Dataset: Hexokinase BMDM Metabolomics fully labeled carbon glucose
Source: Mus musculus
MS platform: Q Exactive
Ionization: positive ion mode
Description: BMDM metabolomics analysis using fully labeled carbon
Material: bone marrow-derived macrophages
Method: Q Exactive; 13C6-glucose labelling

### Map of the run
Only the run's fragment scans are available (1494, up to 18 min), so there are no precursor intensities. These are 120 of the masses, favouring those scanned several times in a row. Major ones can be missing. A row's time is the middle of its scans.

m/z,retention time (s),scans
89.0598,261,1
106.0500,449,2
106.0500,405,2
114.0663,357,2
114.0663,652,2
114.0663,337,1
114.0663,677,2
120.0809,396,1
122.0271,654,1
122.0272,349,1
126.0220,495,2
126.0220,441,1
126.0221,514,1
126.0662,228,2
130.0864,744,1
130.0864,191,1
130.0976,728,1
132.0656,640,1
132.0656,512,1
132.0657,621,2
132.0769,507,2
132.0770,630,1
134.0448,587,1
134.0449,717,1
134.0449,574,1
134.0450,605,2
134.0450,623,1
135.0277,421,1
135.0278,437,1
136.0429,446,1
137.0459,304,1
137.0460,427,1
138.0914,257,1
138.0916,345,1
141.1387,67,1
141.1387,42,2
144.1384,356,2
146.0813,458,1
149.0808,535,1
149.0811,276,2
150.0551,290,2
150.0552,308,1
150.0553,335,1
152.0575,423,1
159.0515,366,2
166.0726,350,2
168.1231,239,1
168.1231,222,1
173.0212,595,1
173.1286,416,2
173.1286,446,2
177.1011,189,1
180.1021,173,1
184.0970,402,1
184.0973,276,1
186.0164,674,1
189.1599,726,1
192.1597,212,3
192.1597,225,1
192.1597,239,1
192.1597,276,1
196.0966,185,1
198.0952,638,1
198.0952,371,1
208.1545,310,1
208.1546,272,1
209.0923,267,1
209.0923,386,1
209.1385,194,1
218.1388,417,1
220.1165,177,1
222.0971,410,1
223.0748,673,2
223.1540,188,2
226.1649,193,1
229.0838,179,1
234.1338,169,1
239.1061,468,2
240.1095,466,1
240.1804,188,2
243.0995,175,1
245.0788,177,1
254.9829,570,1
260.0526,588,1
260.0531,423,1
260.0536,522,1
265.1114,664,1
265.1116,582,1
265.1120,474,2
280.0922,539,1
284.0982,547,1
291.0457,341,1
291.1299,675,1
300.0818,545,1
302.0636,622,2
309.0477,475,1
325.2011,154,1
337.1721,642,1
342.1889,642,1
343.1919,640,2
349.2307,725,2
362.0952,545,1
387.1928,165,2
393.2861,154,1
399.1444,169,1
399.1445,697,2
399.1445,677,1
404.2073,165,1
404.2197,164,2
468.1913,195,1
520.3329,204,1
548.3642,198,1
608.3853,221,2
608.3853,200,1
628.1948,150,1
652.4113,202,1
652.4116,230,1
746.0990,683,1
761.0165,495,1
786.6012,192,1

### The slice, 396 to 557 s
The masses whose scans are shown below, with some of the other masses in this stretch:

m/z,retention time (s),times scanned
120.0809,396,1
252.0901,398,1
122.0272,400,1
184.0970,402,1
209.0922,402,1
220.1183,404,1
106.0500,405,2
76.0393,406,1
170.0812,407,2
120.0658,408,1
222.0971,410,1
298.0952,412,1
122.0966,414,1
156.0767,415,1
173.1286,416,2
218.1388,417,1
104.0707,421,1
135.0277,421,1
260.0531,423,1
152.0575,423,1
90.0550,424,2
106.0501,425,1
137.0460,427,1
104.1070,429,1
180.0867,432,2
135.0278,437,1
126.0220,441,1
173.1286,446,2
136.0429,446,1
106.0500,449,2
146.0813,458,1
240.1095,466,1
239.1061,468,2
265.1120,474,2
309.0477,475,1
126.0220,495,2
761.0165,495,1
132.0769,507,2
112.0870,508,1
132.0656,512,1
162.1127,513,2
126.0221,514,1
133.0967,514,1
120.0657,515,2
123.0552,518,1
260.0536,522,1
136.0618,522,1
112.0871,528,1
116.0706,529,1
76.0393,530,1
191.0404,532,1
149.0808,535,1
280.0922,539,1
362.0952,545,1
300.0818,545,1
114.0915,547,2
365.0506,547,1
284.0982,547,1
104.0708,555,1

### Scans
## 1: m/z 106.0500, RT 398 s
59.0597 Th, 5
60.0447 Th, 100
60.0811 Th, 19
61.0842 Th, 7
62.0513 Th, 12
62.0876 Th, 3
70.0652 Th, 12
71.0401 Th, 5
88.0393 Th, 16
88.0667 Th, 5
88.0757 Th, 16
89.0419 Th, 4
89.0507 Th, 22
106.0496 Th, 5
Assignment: Likely SERINE, NC(CO)C(=O)O (C3H7NO3, [M+H]+). Confidence 0.71. Class: Carboxylic acids and derivatives.
Assigned peaks:
- 60.0447: C2H6NO+ (CH2O2 lost)
- 88.0393: C3H6NO2+ (H2O lost)
- 106.0496: C3H8NO3+ precursor
Candidates for C3H7NO3 [M+H]+, with the chance of each:
- SERINE, NC(CO)C(=O)O 0.71
- not listed 0.29

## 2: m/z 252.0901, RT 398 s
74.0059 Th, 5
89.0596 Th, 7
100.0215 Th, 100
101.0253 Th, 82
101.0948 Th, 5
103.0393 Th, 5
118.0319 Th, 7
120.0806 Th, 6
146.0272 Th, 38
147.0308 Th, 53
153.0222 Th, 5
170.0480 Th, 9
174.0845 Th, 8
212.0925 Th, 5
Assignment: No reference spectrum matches. No confident formula. By mass alone: 120.0806 C8H10N+, 103.0393 C4H7O3+, 89.0596 C4H9O2+.

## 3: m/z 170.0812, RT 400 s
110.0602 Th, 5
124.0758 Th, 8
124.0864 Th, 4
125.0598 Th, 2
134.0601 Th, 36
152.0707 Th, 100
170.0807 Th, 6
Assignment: [M+H]+ of C8H11NO3; best candidate, uncertain: pyridoxine, Cc1ncc(CO)c(CO)c1O. Confidence 0.57. Class: Pyridines and derivatives.
Assigned peaks:
- 110.0602: C6H8NO+ (C2H4O2 lost)
- 124.0758: C7H10NO+ (CH2O2 lost)
- 134.0601: C8H8NO+ (2 H2O lost)
- 152.0707: C8H10NO2+ (H2O lost)
- 170.0807: C8H12NO3+ precursor
Candidates for C8H11NO3 [M+H]+, with the chance of each:
- pyridoxine, Cc1ncc(CO)c(CO)c1O 0.57
- not listed 0.43

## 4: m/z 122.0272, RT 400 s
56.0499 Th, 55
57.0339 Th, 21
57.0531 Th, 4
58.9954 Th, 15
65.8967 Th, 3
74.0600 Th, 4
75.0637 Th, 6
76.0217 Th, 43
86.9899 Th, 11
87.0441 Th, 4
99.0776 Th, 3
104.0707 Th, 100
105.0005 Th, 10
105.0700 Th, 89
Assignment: Composition C3H8NO2S+; not identified further.

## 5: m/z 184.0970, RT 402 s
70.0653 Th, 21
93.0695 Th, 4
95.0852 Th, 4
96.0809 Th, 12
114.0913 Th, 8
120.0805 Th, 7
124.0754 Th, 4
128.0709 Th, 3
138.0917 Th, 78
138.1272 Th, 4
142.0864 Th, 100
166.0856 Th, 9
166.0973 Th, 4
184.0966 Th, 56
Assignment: Ion C9H14NO3+, likely [M+H]+ of C9H13NO3; structure open. Confidence 0.95.
Assigned peaks:
- 70.0653: C4H8N+ (C5H6O3 lost)
- 93.0695: C7H9+ (C2H5NO3 lost)
- 95.0852: C7H11+ (C2H3NO3 lost)
- 96.0809: C6H10N+ (C3H4O3 lost)
- 114.0913: C6H12NO+ (C3H2O2 lost)
- 120.0805: C8H10N+ (CH2O2 + H2O lost)
- 124.0754: C7H10NO+ (C2H4O2 lost)
- 138.0917: C8H12NO+ (CH2O2 lost)
- 142.0864: C7H12NO2+ (C2H2O lost)
- 166.0856: C9H12NO2+ (H2O lost)
- 184.0966: C9H14NO3+ precursor

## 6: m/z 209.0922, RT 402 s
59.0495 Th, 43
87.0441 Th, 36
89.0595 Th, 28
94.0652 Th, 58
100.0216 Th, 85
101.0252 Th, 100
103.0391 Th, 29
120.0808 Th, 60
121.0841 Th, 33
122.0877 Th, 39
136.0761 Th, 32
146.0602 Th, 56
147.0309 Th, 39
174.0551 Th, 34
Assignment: [M+H]+ of C10H12N2O3; best candidate, uncertain: Kynurenine, Nc1ccccc1C(=O)CC(N)C(=O)O. Confidence 0.56.
Assigned peaks:
- 59.0495: C3H7O+ (C7H6N2O2 lost)
- 87.0441: C4H7O2+ (C6H6N2O lost)
- 89.0595: C4H9O2+ (C6H4N2O lost)
- 94.0652: C6H8N+ (C4H5NO3 lost)
- 103.0391: C4H7O3+ (C6H6N2 lost)
- 120.0808: C8H10N+ (C2H3NO3 lost)
- 136.0761: C8H10NO+ (C2H3NO2 lost)
- 146.0602: C9H8NO+ (CH5NO2 lost)
- 147.0309: C8H5NO2+•
- 174.0551: C10H8NO2+ (H2O + NH3 lost)
Candidates for C10H12N2O3 [M+H]+, with the chance of each:
- Kynurenine, Nc1ccccc1C(=O)CC(N)C(=O)O 0.56
- not listed 0.44

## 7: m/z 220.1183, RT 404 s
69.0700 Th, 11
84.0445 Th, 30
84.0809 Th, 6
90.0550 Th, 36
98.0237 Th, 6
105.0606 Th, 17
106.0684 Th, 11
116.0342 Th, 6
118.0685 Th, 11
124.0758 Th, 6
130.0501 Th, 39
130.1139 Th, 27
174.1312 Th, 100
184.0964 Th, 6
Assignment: Composition C9H18NO5+; not identified further. Much of the strong signal is not assigned to this ion.

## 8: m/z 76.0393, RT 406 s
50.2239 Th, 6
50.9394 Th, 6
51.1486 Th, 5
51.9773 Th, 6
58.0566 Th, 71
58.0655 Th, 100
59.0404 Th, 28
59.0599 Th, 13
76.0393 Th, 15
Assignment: Composition C2H6NO2+; not identified further. Much of the strong signal is not assigned to this ion.

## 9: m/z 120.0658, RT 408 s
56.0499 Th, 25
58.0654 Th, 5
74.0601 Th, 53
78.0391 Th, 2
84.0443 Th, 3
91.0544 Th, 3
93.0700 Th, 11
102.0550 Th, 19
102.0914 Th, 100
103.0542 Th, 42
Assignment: Composition C4H10NO3+; not identified further. A better scan would help confirm this.

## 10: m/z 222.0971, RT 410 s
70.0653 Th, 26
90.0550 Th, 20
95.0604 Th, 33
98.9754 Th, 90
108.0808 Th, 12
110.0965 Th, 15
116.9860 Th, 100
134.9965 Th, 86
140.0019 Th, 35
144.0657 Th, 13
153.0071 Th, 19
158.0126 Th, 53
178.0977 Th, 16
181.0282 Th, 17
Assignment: Composition C8H16NO6+; not identified further. A better scan would help confirm this. Much of the strong signal is not assigned to this ion.

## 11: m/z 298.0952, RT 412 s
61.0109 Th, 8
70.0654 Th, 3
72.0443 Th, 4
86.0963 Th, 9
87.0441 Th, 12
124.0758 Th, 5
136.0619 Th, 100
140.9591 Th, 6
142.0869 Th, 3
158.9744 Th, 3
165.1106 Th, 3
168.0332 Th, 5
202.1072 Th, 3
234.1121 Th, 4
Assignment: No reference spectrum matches. No confident formula. By mass alone: 136.0619 C5H6N5+, 87.0441 C4H7O2+, 86.0963 C5H12N+.

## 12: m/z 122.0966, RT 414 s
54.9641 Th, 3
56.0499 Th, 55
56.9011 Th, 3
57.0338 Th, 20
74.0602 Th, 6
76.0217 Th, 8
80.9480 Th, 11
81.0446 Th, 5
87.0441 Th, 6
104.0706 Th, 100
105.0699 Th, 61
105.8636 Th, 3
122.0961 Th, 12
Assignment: Composition C8H12N+; not identified further.

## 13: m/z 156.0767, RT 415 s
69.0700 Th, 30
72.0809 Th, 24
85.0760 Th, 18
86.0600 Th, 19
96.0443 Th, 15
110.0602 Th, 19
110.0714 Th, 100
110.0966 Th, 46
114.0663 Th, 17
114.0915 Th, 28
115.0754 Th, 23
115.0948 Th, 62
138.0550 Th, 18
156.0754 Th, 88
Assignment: Ion C6H10N3O2+, likely [M+H]+ of C6H9N3O2; structure open.

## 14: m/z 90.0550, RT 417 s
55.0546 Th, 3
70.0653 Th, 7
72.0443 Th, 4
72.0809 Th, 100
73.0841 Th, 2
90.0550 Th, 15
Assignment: Composition C3H8NO2+; not identified further. Much of the strong signal is not assigned to this ion.

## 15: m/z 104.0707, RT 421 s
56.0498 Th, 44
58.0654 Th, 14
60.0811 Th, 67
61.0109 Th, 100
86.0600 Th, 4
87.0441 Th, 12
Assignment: Composition C4H10NO2+; not identified further. Confidence 1.00. Class: Carboxylic acids and derivatives.
Assigned peaks:
- 56.0498: C3H6N+ (CH4O2 lost)
- 58.0654: C3H8N+ (CH2O2 lost)
- 60.0811: C3H10N+ (CO2 lost)
- 86.0600: C4H8NO+ (H2O lost)
- 87.0441: C4H7O2+ (NH3 lost)

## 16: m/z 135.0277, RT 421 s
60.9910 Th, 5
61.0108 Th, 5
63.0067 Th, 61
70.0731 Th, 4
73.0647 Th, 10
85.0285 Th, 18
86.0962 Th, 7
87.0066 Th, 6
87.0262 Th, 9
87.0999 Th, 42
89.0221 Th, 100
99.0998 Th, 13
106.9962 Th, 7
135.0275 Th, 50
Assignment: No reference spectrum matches. No confident formula. Mass differences fit CH2O2 to 89.0221. By mass alone: 85.0285 C4H5O2+.

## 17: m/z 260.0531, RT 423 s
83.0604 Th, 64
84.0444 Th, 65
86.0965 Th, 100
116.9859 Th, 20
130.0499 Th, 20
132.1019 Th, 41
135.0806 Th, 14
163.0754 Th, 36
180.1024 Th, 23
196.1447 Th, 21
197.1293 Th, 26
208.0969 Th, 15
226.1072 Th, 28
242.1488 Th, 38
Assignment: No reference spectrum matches. No confident formula. By mass alone: 135.0806 C9H11O+, 130.0499 C5H8NO3+, 84.0444 C4H6NO+, 83.0604 C4H7N2+.

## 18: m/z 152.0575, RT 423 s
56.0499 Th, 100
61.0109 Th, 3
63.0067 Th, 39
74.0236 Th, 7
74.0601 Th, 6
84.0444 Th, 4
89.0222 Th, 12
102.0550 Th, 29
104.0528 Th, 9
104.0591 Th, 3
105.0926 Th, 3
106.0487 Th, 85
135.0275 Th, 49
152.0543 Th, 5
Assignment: Composition C5H6N5O+; not identified further.

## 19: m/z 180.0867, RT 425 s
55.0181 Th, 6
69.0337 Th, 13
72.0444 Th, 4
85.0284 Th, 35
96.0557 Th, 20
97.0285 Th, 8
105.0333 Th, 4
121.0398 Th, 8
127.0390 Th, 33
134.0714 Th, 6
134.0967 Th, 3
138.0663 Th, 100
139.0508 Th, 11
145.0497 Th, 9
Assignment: Composition C6H14NO5+; not identified further. Much of the strong signal is not assigned to this ion.

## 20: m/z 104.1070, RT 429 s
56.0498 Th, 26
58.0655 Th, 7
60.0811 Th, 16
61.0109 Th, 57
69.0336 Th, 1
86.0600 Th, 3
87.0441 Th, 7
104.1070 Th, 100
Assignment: Composition C5H14NO+; not identified further.

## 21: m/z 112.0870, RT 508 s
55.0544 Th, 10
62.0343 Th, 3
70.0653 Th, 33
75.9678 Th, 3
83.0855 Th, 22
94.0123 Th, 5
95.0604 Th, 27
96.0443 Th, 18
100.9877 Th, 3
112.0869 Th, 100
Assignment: Ion C5H10N3+, likely [M+H]+ of C5H9N3; structure open. Confidence 0.96.
Assigned peaks:
- 55.0544: C4H7+ (CH3N3 lost)
- 70.0653: C4H8N+ (CH2N2 lost)
- 95.0604: C5H7N2+ (NH3 lost)
- 112.0869: C5H10N3+ precursor
Candidates for C5H9N3 [M+H]+, with the chance of each:
- 2,5-dihydropyrrole-1-carboximidamide, N=C(N)N1CC=CC1 0.23
- 5-imino-3,4-dihydro-2H-pyridin-6-amine, N=C1CCCN=C1N 0.13
- 6-methyl-4,5-dihydropyrimidin-2-amine, CC1=NC(N)=NCC1 0.07
- not listed 0.57

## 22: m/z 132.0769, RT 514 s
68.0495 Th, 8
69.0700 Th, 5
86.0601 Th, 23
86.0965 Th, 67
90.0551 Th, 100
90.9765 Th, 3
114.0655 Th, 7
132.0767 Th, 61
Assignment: Likely Creatine, CN(CC(=O)O)C(=N)N (C4H9N3O2, [M+H]+). Confidence 0.87. Class: Carboxylic acids and derivatives.
Assigned peaks:
- 90.0551: C3H8NO2+ (CH2N2 lost)
- 114.0655: C4H8N3O+ (H2O lost)
- 132.0767: C4H10N3O2+ precursor
Candidates for C4H9N3O2 [M+H]+, with the chance of each:
- Creatine, CN(CC(=O)O)C(=N)N 0.87
- not listed 0.13

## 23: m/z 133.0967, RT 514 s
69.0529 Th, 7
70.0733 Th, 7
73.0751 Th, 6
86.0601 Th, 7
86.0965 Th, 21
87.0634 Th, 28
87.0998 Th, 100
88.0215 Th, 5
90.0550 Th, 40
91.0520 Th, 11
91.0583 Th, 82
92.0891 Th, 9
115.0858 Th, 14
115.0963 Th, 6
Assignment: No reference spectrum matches. No confident formula. Mass differences fit H2O to 115.0858. By mass alone: 90.0550 C3H8NO2+, 86.0965 C5H12N+, 86.0601 C4H8NO+.

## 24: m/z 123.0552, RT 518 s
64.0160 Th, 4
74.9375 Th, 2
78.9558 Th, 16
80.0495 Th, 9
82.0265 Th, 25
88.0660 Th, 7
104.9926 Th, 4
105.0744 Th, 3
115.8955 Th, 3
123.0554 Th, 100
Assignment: Composition C6H7N2O+; not identified further.

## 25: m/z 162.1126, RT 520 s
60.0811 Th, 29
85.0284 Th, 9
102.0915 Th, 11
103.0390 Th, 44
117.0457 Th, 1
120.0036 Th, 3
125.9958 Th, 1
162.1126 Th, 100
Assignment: Composition C7H16NO3+; not identified further. Confidence 1.00.
Assigned peaks:
- 60.0811: C3H10N+ (C4H6O3 lost)
- 85.0284: C4H5O2+
- 102.0915: C5H12NO+ (C2H4O2 lost)
- 103.0390: C4H7O3+ (C3H9N lost)
- 162.1126: C7H16NO3+ precursor

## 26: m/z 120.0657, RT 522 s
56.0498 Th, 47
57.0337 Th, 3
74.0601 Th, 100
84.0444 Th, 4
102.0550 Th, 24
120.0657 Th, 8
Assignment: Ion C4H10NO3+, likely [M+H]+ of C4H9NO3; structure open. Confidence 1.00. Class: Carboxylic acids and derivatives.
Assigned peaks:
- 56.0498: C3H6N+ (CH2O2 + H2O lost)
- 74.0601: C3H8NO+ (CH2O2 lost)
- 84.0444: C4H6NO+ (2 H2O lost)
- 102.0550: C4H8NO2+ (H2O lost)
- 120.0657: C4H10NO3+ precursor

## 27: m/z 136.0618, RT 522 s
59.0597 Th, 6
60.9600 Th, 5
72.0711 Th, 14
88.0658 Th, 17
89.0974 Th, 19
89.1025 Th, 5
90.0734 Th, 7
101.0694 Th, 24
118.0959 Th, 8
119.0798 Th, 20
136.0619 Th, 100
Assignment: Tentative composition C5H6N5+.

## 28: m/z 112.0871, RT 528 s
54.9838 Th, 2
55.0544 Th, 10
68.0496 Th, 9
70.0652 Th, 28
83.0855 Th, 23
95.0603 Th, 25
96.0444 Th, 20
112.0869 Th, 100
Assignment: Ion C5H10N3+, likely [M+H]+ of C5H9N3; structure open. Confidence 0.97.
Assigned peaks:
- 55.0544: C4H7+ (CH3N3 lost)
- 68.0496: C4H6N+ (CH4N2 lost)
- 70.0652: C4H8N+ (CH2N2 lost)
- 95.0603: C5H7N2+ (NH3 lost)
- 112.0869: C5H10N3+ precursor
Candidates for C5H9N3 [M+H]+, with the chance of each:
- 2,5-dihydropyrrole-1-carboximidamide, N=C(N)N1CC=CC1 0.23
- 5-imino-3,4-dihydro-2H-pyridin-6-amine, N=C1CCCN=C1N 0.13
- 6-methyl-4,5-dihydropyrimidin-2-amine, CC1=NC(N)=NCC1 0.07
- not listed 0.57

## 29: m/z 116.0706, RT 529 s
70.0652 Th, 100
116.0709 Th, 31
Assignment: Likely Proline, O=C(O)C1CCCN1 (C5H9NO2, [M+H]+). A better scan would help confirm this. Confidence 0.84.
Assigned peaks:
- 70.0652: C4H8N+ pyrrolinium (proline/pyrrolidine immonium)
- 116.0709: C5H10NO2+ precursor
Candidates for C5H9NO2 [M+H]+, with the chance of each:
- Proline, O=C(O)C1CCCN1 0.84
- not listed 0.16

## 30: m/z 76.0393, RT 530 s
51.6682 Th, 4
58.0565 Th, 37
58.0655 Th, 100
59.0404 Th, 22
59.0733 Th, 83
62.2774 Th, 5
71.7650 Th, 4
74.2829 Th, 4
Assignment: Tentative composition C2H6NO2+. Much of the strong signal is not assigned to this ion.

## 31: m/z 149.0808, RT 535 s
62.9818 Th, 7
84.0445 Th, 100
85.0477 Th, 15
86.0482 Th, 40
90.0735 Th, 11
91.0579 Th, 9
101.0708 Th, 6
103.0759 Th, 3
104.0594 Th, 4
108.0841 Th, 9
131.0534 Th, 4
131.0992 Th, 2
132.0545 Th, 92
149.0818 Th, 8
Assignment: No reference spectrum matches. No confident formula. Mass differences fit NH3 to 132.0545. By mass alone: 101.0708 C4H9N2O+, 84.0445 C4H6NO+.

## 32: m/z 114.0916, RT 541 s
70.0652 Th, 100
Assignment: Ion C6H12NO+, likely [M+H]+ of C6H11NO; structure open. Confidence 0.78.
Assigned peaks:
- 70.0652: C4H8N+ (C2H4O lost)
Candidates for C6H11NO [M+H]+, with the chance of each:
- 2,4,5-trimethyl-2,5-dihydro-1,3-oxazole, CC1=NC(C)OC1C 0.26
- not listed 0.74

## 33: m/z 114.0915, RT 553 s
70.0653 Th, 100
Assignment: Ion C6H12NO+, likely [M+H]+ of C6H11NO; structure open. Confidence 0.91.
Assigned peaks:
- 70.0653: C4H8N+ (C2H4O lost)
Candidates for C6H11NO [M+H]+, with the chance of each:
- 2,4,5-trimethyl-2,5-dihydro-1,3-oxazole, CC1=NC(C)OC1C 0.26
- not listed 0.74

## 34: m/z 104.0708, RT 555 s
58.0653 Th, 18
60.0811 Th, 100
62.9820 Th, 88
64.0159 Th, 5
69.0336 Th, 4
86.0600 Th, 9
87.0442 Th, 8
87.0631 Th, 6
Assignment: Ion C4H10NO2+, likely [M+H]+ of C4H9NO2; structure open. Confidence 0.97.
Assigned peaks:
- 58.0653: C3H8N+ (CH2O2 lost)
- 60.0811: C3H10N+ (CO2 lost)
- 69.0336: C4H5O+ (H2O + NH3 lost)
- 86.0600: C4H8NO+ (H2O lost)
- 87.0442: C4H7O2+ (NH3 lost)
Candidates for C4H9NO2 [M+H]+, with the chance of each:
- gamma-Aminobutyric acid, NCCCC(=O)O 0.27
- 2-aminobutyric acid, CCC(N)C(=O)O 0.03
- not listed 0.70

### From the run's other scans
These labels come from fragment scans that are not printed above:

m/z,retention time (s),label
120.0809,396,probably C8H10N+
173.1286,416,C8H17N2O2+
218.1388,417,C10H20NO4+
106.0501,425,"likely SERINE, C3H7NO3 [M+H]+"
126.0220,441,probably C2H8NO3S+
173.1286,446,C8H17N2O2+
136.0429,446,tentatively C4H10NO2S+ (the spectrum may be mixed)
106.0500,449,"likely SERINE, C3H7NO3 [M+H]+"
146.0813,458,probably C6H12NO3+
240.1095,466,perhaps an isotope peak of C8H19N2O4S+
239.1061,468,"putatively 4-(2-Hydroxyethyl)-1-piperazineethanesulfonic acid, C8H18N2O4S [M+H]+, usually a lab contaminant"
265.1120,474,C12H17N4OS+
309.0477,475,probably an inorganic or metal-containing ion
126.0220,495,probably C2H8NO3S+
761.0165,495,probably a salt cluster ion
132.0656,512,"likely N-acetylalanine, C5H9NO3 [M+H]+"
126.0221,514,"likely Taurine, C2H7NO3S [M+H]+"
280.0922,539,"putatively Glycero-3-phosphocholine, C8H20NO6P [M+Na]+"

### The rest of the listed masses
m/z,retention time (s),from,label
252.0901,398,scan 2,unassigned
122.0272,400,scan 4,probably C3H8NO2S+
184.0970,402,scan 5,probably C9H13NO3 [M+H]+
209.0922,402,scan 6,"tentatively Kynurenine, C10H12N2O3 [M+H]+"
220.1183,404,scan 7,probably C9H18NO5+ (the spectrum may be mixed)
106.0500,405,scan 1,"likely SERINE, C3H7NO3 [M+H]+"
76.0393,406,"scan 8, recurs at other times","probably C2H6NO2+ (the spectrum may be mixed) (perhaps background, or a peak's tail)"
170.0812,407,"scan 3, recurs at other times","tentatively pyridoxine, C8H11NO3 [M+H]+ (perhaps background, or a peak's tail)"
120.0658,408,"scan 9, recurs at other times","probably C4H10NO3+ (perhaps background, or a peak's tail)"
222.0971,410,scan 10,probably C8H16NO6+ (the spectrum may be mixed)
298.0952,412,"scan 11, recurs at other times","unassigned (perhaps background, or a peak's tail)"
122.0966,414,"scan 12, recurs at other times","probably C8H12N+ (perhaps background, or a peak's tail)"
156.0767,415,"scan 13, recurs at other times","probably C6H9N3O2 [M+H]+ (perhaps background, or a peak's tail)"
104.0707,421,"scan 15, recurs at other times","C4H10NO2+ (perhaps background, or a peak's tail)"
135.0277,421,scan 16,unassigned
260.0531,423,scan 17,unassigned
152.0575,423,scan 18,probably C5H6N5O+
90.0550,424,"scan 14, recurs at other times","probably C3H8NO2+ (the spectrum may be mixed) (perhaps background, or a peak's tail)"
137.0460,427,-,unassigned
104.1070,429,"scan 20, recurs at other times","probably C5H14NO+ (perhaps background, or a peak's tail)"
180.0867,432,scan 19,probably C6H14NO5+ (the spectrum may be mixed)
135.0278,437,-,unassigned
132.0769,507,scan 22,"likely Creatine, C4H9N3O2 [M+H]+"
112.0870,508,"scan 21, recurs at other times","probably C5H9N3 [M+H]+ (perhaps background, or a peak's tail)"
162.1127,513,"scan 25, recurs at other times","C7H16NO3+ (perhaps background, or a peak's tail)"
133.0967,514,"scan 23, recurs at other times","unassigned (perhaps background, or a peak's tail)"
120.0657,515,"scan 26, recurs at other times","probably C4H9NO3 [M+H]+ (perhaps background, or a peak's tail)"
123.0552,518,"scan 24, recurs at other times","probably C6H7N2O+ (perhaps background, or a peak's tail)"
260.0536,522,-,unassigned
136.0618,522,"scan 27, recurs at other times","tentatively C5H6N5+ (perhaps background, or a peak's tail)"
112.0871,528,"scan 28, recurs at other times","probably C5H9N3 [M+H]+ (perhaps background, or a peak's tail)"
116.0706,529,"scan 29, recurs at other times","likely Proline, C5H9NO2 [M+H]+ (perhaps background, or a peak's tail)"
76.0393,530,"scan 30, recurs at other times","tentatively C2H6NO2+ (the spectrum may be mixed) (perhaps background, or a peak's tail)"
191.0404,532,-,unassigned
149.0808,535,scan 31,unassigned
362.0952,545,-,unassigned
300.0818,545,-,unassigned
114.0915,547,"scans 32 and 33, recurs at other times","probably C6H11NO [M+H]+ (perhaps background, or a peak's tail)"
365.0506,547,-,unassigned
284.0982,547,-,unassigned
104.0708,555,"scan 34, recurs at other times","probably C4H9NO2 [M+H]+ (perhaps background, or a peak's tail)"